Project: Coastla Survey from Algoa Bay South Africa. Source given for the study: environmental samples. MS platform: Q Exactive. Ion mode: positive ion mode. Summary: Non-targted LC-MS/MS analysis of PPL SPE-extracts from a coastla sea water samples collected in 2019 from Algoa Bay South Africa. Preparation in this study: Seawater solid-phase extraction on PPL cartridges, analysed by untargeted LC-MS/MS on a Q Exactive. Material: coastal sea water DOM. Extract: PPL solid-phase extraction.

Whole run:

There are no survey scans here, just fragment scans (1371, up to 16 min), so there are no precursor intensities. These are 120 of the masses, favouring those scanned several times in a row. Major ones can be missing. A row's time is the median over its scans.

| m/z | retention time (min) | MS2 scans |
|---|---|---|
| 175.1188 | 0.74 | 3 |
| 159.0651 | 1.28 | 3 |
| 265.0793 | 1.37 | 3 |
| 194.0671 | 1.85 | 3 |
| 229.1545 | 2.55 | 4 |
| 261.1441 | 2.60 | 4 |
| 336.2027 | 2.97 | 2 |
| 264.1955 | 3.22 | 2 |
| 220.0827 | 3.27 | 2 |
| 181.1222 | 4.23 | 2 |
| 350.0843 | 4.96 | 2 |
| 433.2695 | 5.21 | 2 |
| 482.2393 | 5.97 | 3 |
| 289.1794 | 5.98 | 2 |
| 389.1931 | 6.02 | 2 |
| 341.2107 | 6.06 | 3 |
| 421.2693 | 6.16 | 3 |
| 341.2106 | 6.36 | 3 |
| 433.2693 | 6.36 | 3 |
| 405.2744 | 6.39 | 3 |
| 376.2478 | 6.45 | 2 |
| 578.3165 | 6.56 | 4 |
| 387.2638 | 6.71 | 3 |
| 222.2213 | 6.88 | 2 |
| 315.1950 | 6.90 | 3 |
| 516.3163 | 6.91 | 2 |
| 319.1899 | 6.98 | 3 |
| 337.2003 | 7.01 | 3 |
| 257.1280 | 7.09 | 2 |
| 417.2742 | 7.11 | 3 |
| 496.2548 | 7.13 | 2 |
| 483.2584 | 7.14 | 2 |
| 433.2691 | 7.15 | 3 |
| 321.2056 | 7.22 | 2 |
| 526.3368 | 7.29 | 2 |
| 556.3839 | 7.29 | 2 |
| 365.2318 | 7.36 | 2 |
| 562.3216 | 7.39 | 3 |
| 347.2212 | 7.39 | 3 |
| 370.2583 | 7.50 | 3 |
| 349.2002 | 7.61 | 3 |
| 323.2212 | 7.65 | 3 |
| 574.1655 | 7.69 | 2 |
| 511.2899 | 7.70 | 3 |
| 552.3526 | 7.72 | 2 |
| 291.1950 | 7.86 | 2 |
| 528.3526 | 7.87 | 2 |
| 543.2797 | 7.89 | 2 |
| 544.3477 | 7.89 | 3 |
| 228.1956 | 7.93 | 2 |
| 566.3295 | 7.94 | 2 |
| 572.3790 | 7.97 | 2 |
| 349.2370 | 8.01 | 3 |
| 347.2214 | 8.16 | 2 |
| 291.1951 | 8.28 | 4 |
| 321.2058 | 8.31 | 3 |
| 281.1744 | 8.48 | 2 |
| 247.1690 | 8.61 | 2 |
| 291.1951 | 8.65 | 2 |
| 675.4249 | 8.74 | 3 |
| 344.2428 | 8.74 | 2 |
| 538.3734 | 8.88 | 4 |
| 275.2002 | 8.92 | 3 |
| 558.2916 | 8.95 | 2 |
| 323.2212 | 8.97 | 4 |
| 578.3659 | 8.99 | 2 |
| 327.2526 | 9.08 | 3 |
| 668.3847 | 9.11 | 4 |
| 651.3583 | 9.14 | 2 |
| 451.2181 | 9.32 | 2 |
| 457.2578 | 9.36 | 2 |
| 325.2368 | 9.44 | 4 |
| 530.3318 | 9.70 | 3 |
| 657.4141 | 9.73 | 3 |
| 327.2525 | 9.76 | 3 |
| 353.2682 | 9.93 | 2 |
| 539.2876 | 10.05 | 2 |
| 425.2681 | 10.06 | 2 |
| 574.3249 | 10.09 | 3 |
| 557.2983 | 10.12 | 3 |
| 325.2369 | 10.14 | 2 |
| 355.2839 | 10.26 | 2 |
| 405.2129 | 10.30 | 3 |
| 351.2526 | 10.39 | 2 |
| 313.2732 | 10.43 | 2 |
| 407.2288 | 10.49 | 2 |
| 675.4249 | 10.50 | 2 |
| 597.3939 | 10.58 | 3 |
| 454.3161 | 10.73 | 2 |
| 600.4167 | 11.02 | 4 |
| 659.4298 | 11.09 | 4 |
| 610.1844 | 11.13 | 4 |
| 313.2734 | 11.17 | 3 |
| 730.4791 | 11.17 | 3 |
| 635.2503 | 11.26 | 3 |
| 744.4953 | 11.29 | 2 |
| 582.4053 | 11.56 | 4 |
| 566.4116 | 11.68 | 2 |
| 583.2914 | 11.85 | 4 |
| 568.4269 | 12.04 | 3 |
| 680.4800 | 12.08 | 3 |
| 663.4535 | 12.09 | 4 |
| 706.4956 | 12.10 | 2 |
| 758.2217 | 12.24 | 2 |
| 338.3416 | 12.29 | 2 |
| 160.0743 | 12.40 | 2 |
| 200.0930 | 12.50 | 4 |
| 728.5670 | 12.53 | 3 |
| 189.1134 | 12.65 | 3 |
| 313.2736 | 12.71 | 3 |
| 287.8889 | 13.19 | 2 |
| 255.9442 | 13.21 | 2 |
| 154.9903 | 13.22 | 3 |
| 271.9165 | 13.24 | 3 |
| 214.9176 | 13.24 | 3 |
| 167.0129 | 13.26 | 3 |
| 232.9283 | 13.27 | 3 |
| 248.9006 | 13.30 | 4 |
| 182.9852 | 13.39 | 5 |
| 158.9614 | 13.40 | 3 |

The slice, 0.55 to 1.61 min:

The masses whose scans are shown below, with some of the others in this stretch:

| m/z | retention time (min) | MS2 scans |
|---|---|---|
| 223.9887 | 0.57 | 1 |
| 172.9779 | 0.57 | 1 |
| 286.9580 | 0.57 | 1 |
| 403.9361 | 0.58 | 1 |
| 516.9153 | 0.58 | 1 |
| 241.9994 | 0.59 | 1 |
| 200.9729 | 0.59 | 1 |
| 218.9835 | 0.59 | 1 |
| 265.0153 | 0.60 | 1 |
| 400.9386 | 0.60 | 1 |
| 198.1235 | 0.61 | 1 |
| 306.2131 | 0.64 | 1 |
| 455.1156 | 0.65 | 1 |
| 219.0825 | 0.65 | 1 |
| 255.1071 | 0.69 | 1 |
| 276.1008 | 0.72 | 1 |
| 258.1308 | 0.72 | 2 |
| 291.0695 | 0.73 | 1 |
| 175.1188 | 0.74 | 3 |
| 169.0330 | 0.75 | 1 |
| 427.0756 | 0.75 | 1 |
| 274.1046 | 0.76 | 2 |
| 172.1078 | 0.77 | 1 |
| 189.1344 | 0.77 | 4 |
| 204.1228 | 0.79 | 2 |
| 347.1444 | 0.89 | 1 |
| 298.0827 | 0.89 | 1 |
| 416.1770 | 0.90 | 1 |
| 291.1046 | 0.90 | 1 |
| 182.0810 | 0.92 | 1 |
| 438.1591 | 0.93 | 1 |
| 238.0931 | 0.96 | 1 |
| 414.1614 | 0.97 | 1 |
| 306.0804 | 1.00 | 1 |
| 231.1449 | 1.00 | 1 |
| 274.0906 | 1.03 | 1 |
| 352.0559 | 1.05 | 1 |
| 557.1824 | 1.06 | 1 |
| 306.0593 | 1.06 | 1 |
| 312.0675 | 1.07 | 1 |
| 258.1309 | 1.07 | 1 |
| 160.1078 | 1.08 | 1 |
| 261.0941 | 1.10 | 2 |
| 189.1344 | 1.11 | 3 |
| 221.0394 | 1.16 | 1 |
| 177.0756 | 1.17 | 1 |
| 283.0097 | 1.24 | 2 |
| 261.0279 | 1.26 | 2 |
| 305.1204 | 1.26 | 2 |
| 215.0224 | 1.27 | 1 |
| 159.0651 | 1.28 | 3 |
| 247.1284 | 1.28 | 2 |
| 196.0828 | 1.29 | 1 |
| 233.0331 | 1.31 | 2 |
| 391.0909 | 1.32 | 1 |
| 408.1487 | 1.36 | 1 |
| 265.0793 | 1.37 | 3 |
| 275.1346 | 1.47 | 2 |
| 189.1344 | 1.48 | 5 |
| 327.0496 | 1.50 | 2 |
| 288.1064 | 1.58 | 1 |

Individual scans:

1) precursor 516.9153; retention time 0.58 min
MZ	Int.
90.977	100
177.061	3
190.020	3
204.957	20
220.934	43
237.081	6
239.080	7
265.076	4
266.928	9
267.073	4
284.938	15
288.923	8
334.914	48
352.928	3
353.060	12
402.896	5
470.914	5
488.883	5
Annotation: Likely inorganic or metal-containing ion.

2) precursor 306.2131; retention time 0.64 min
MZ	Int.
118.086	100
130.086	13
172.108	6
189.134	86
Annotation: Small ions: 172.108 C7H14N3O2+. Ranked ion formulas (unconfirmed): C12H28N5O4+, score 0.70. If right, neutral C12H27N5O4, [M+H]+. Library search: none.

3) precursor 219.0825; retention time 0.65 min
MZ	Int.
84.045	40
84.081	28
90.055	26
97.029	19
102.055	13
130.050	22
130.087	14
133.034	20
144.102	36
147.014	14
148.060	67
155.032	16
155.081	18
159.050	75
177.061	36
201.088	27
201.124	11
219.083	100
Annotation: No confident formula. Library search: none.

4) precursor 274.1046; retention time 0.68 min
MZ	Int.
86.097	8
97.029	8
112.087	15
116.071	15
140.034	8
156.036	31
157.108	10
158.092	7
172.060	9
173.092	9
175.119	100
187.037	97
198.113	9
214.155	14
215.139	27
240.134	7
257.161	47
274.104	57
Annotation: Small ions: 173.092 C7H13N2O3+, 157.108 C6H13N4O+, 116.071 C5H10NO2+, 112.087 C5H10N3+, 97.029 C5H5O2+. No confident formula. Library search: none.

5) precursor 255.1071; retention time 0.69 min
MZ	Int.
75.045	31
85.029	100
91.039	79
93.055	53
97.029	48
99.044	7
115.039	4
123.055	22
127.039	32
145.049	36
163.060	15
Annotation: Precursor loses C6H10O5 to 93.055, C6H12O6 to 75.045. Peaks explained: 145.049 C6H9O4+, 127.039 C6H7O3+, 97.029 C5H5O2+, 93.055 C3H9O3+, 91.039 C3H7O3+, 85.029 C4H5O2+. [M+H]+ of C9H18O8; a weak lead is OCC(O)COC1OC(CO)C(O)C(O)C1O or something close to it.

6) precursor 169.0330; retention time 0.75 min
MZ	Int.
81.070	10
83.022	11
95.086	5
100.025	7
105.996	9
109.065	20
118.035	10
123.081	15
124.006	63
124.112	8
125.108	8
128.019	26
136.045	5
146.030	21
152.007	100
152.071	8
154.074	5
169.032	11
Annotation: Precursor loses NH3 to 152.007. [M+Na]+ of C3H6N4O3; best candidate, uncertain: Triuret, NC(=O)NC(=O)NC(N)=O. A better scan would help confirm this.
Chance of each structure for C3H6N4O3 [M+Na]+:
- Triuret, NC(=O)NC(=O)NC(N)=O: 69%
- none of these: 31%

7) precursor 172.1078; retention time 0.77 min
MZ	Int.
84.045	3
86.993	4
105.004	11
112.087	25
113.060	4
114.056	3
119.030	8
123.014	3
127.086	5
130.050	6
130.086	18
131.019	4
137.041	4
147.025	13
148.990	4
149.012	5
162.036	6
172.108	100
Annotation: Precursor loses CH3NO to 127.086, C2H4O2 to 112.087. Likely formula C7H13N3O2 ([M+H]+, ion C7H14N3O2+).

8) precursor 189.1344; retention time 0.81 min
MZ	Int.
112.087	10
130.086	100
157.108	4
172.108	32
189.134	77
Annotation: Likely formula C7H16N4O2 ([M+H]+, ion C7H17N4O2+).
Chance of each structure for C7H16N4O2 [M+H]+:
- Arginine methyl ester, COC(=O)C(N)CCCN=C(N)N: 29%
- none of these: 71%

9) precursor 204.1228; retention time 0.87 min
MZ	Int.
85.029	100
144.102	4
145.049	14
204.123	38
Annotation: The ion is C9H18NO4+. Class: Carboxylic acids and derivatives.

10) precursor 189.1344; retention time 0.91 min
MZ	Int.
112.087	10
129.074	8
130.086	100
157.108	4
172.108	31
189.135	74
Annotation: Likely formula C7H16N4O2 ([M+H]+, ion C7H17N4O2+). Class: Carboxylic acids and derivatives.
Chance of each structure for C7H16N4O2 [M+H]+:
- Arginine methyl ester, COC(=O)C(N)CCCN=C(N)N: 29%
- none of these: 71%

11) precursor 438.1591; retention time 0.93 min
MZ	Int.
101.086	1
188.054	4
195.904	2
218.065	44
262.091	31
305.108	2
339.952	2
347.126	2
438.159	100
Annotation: Likely formula C16H25N5O8 ([M+Na]+, ion C16H25N5NaO8+). This ion alone may not settle the call.

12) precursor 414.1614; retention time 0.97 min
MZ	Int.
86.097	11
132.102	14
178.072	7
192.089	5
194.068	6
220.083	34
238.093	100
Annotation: Fragments: 194.068 C7H8N5O2+, 192.089 C8H10N5O+, 132.102 C6H14NO2+, 86.097 C5H12N+. Likely formula C16H23N5O8 ([M+H]+, ion C16H24N5O8+).

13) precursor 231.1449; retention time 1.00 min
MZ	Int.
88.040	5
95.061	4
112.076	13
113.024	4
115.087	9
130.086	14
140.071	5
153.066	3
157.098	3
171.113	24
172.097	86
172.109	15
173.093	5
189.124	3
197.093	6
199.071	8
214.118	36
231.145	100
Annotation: Peaks explained: 214.118 C9H16N3O3+, 172.109 C7H14N3O2+, 172.097 C8H14NO3+, 171.113 C8H15N2O2+, 130.086 C6H12NO2+, 112.076 C6H10NO+. Likely formula C9H18N4O3 ([M+H]+, ion C9H19N4O3+).
Chance of each structure for C9H18N4O3 [M+H]+:
- COC(=O)C(CCCN=C(N)N)NC(C)=O: 14%
- none of these: 86%

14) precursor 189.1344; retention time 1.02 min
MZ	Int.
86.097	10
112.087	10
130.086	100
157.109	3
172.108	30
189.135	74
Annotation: The ion is C7H17N4O2+.

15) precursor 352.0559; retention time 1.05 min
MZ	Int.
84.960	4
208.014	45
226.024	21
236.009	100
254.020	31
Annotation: Ranked ion formulas (unconfirmed): C17H10N3O6+, score 0.78. If right, neutral C17H9N3O6, [M+H]+. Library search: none.

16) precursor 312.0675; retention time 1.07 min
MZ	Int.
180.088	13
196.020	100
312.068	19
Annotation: Ranked ion formulas (unconfirmed): C14H12F2NO5+, score 0.11. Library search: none.

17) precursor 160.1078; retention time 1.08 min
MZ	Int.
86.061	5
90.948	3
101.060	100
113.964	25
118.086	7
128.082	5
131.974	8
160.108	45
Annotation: Fragments: 118.086 C5H12NO2+, 101.060 C5H9O2+. Likely formula C6H13N3O2 ([M+H]+, ion C6H14N3O2+).
Chance of each structure for C6H13N3O2 [M+H]+:
- Guanidinobutyric acid methyl ester, COC(=O)CCCNC(=N)N: 37%
- delta-guanidinovaleric acid, N=C(N)NCCCCC(=O)O: 7%
- none of these: 56%

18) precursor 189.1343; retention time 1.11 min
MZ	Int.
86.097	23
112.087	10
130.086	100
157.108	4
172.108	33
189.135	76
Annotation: Assigned product ions: 172.108 C7H14N3O2+, 130.086 C6H12NO2+, 112.087 C5H10N3+, 86.097 C5H12N+. The ion is C7H17N4O2+.

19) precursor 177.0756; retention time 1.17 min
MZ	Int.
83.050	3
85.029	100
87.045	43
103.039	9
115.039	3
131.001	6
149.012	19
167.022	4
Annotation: Likely formula C7H12O5 ([M+H]+, ion C7H13O5+).

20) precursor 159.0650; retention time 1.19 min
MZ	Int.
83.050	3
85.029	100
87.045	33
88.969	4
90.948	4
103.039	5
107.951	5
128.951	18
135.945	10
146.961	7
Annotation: Likely formula C7H10O4 ([M+H]+, ion C7H11O4+).
Chance of each structure for C7H10O4 [M+H]+:
- ethyl 5-oxooxolane-2-carboxylate, CCOC(=O)C1CCC(=O)O1: 7%
- ethyl 2,4-dioxopentanoate, CCOC(=O)C(=O)CC(C)=O: 6%
- none of these: 87%

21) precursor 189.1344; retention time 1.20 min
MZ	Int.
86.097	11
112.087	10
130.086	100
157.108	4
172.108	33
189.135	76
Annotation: Likely formula C7H16N4O2 ([M+H]+, ion C7H17N4O2+).
Chance of each structure for C7H16N4O2 [M+H]+:
- Arginine methyl ester, COC(=O)C(N)CCCN=C(N)N: 29%
- none of these: 71%

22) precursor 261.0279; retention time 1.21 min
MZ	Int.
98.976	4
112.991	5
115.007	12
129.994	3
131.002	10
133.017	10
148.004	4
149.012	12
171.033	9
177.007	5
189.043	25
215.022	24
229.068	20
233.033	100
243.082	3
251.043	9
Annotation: Likely metal adduct ion.

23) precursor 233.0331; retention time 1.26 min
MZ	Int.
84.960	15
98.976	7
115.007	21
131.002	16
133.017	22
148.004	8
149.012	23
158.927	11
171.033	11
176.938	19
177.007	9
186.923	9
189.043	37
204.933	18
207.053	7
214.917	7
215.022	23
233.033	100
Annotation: Reads as calcium adduct ion (CaC7H13O6+).

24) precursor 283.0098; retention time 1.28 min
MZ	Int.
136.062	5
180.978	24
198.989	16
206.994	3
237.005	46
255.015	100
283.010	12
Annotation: Precursor loses CO to 255.015, CH2O2 to 237.005. No confident formula. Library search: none.

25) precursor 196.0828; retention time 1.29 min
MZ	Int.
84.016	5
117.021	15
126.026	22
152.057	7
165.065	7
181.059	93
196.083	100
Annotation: Likely formula C7H9N5O2 ([M+H]+, ion C7H10N5O2+).

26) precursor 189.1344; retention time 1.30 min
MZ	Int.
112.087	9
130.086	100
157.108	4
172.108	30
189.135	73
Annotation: Likely formula C7H16N4O2 ([M+H]+, ion C7H17N4O2+).
Chance of each structure for C7H16N4O2 [M+H]+:
- Arginine methyl ester, COC(=O)C(N)CCCN=C(N)N: 29%
- none of these: 71%

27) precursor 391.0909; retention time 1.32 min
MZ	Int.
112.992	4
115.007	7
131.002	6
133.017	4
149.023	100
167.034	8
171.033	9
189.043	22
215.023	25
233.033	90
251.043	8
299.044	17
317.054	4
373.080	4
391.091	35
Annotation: Ion C14H12FN8O5+; neutral C14H11FN8O5, RDBE 13; structure open.

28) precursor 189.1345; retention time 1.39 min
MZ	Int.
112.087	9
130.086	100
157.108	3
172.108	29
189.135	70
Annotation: Fragments: 172.108 C7H14N3O2+, 130.086 C6H12NO2+, 112.087 C5H10N3+. Likely formula C7H16N4O2 ([M+H]+, ion C7H17N4O2+). Class: Carboxylic acids and derivatives.
Chance of each structure for C7H16N4O2 [M+H]+:
- Arginine methyl ester, COC(=O)C(N)CCCN=C(N)N: 29%
- none of these: 71%

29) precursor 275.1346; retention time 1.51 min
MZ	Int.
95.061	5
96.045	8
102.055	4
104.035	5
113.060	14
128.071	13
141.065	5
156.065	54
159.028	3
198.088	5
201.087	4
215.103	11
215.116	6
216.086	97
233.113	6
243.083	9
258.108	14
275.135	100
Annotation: Precursor loses NH3 to 258.108. Likely formula C10H18N4O5 ([M+H]+, ion C10H19N4O5+). Class: Carboxylic acids and derivatives.

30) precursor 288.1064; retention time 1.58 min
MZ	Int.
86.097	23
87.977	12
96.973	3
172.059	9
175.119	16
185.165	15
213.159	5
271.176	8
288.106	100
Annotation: The ion is C11H15N5NaO3+. This ion alone may not settle the call.

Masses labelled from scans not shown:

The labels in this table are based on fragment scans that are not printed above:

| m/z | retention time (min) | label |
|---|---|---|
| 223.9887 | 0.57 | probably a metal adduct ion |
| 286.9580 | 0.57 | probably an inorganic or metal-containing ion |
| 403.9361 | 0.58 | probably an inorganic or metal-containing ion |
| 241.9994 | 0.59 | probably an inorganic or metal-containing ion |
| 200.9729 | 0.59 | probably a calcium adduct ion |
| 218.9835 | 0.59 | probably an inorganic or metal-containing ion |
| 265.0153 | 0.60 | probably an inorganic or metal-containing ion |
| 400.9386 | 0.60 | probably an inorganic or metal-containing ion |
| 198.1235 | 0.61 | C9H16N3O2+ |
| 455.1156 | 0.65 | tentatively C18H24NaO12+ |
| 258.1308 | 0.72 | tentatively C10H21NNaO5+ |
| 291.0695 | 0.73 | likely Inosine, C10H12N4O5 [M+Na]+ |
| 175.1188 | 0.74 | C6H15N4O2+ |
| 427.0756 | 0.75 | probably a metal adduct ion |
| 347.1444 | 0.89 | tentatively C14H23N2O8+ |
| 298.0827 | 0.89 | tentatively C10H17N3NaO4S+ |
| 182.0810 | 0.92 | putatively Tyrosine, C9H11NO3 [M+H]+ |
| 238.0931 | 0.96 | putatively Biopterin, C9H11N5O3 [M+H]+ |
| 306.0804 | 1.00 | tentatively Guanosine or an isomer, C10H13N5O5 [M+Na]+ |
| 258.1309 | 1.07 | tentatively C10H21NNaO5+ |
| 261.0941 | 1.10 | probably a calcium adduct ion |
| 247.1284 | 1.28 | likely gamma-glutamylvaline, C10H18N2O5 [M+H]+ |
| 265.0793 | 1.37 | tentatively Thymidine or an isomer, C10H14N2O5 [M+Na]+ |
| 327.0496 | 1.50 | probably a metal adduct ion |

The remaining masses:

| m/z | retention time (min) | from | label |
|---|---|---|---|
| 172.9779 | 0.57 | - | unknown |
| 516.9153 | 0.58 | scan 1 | probably an inorganic or metal-containing ion |
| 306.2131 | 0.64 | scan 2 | unknown |
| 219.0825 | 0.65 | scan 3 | unknown |
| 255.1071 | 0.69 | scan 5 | tentatively OCC(O)COC1OC(CO)C(O)C(O)C1O or an isomer, C9H18O8 [M+H]+ |
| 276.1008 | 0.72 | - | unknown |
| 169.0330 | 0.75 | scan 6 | tentatively Triuret, C3H6N4O3 [M+Na]+ |
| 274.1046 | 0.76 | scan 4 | unknown |
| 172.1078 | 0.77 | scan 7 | probably C7H13N3O2 [M+H]+ |
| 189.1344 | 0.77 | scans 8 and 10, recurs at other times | probably C7H16N4O2 [M+H]+ (perhaps background, or a peak's tail) |
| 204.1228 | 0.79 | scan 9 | C9H18NO4+ |
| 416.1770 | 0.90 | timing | probably [M+H]+ of the molecule that gives 438.1591 (C16H25N5O8) |
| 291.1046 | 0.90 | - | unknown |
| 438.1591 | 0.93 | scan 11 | probably C16H25N5O8 [M+Na]+ |
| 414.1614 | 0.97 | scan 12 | probably C16H23N5O8 [M+H]+ |
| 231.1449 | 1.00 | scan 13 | probably C9H18N4O3 [M+H]+ |
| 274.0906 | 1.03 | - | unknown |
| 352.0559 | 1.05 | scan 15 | unknown |
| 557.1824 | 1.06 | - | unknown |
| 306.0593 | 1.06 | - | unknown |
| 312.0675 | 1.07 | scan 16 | unknown |
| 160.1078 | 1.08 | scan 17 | probably C6H13N3O2 [M+H]+ |
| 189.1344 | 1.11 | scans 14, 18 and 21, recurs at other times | probably C7H16N4O2 [M+H]+ (perhaps background, or a peak's tail) |
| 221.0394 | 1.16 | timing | probably [M+2Na-H]+ of the molecule that gives 177.0756 (C7H12O5) |
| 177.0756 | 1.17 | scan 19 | probably C7H12O5 [M+H]+ |
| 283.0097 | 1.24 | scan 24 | unknown |
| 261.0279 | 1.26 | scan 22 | probably a metal adduct ion |
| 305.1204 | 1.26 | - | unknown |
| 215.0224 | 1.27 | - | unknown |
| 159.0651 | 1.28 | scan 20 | probably C7H10O4 [M+H]+ |
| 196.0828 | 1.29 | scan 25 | probably C7H9N5O2 [M+H]+ |
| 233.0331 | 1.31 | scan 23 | probably a calcium adduct ion |
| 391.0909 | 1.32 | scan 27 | C14H12FN8O5+ |
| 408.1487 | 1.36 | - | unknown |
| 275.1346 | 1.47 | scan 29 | probably C10H18N4O5 [M+H]+ |
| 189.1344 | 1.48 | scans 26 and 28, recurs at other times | probably C7H16N4O2 [M+H]+ (perhaps background, or a peak's tail) |
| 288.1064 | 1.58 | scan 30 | probably C11H15N5NaO3+ |

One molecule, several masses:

- At 0.93 min, 2 masses probably come from one molecule, C16H25N5O8: 438.1591 [M+Na]+ and 416.1770 [M+H]+.
- At 1.17 min, 2 masses probably come from one molecule, C7H12O5: 177.0756 [M+H]+ and 221.0394 [M+2Na-H]+.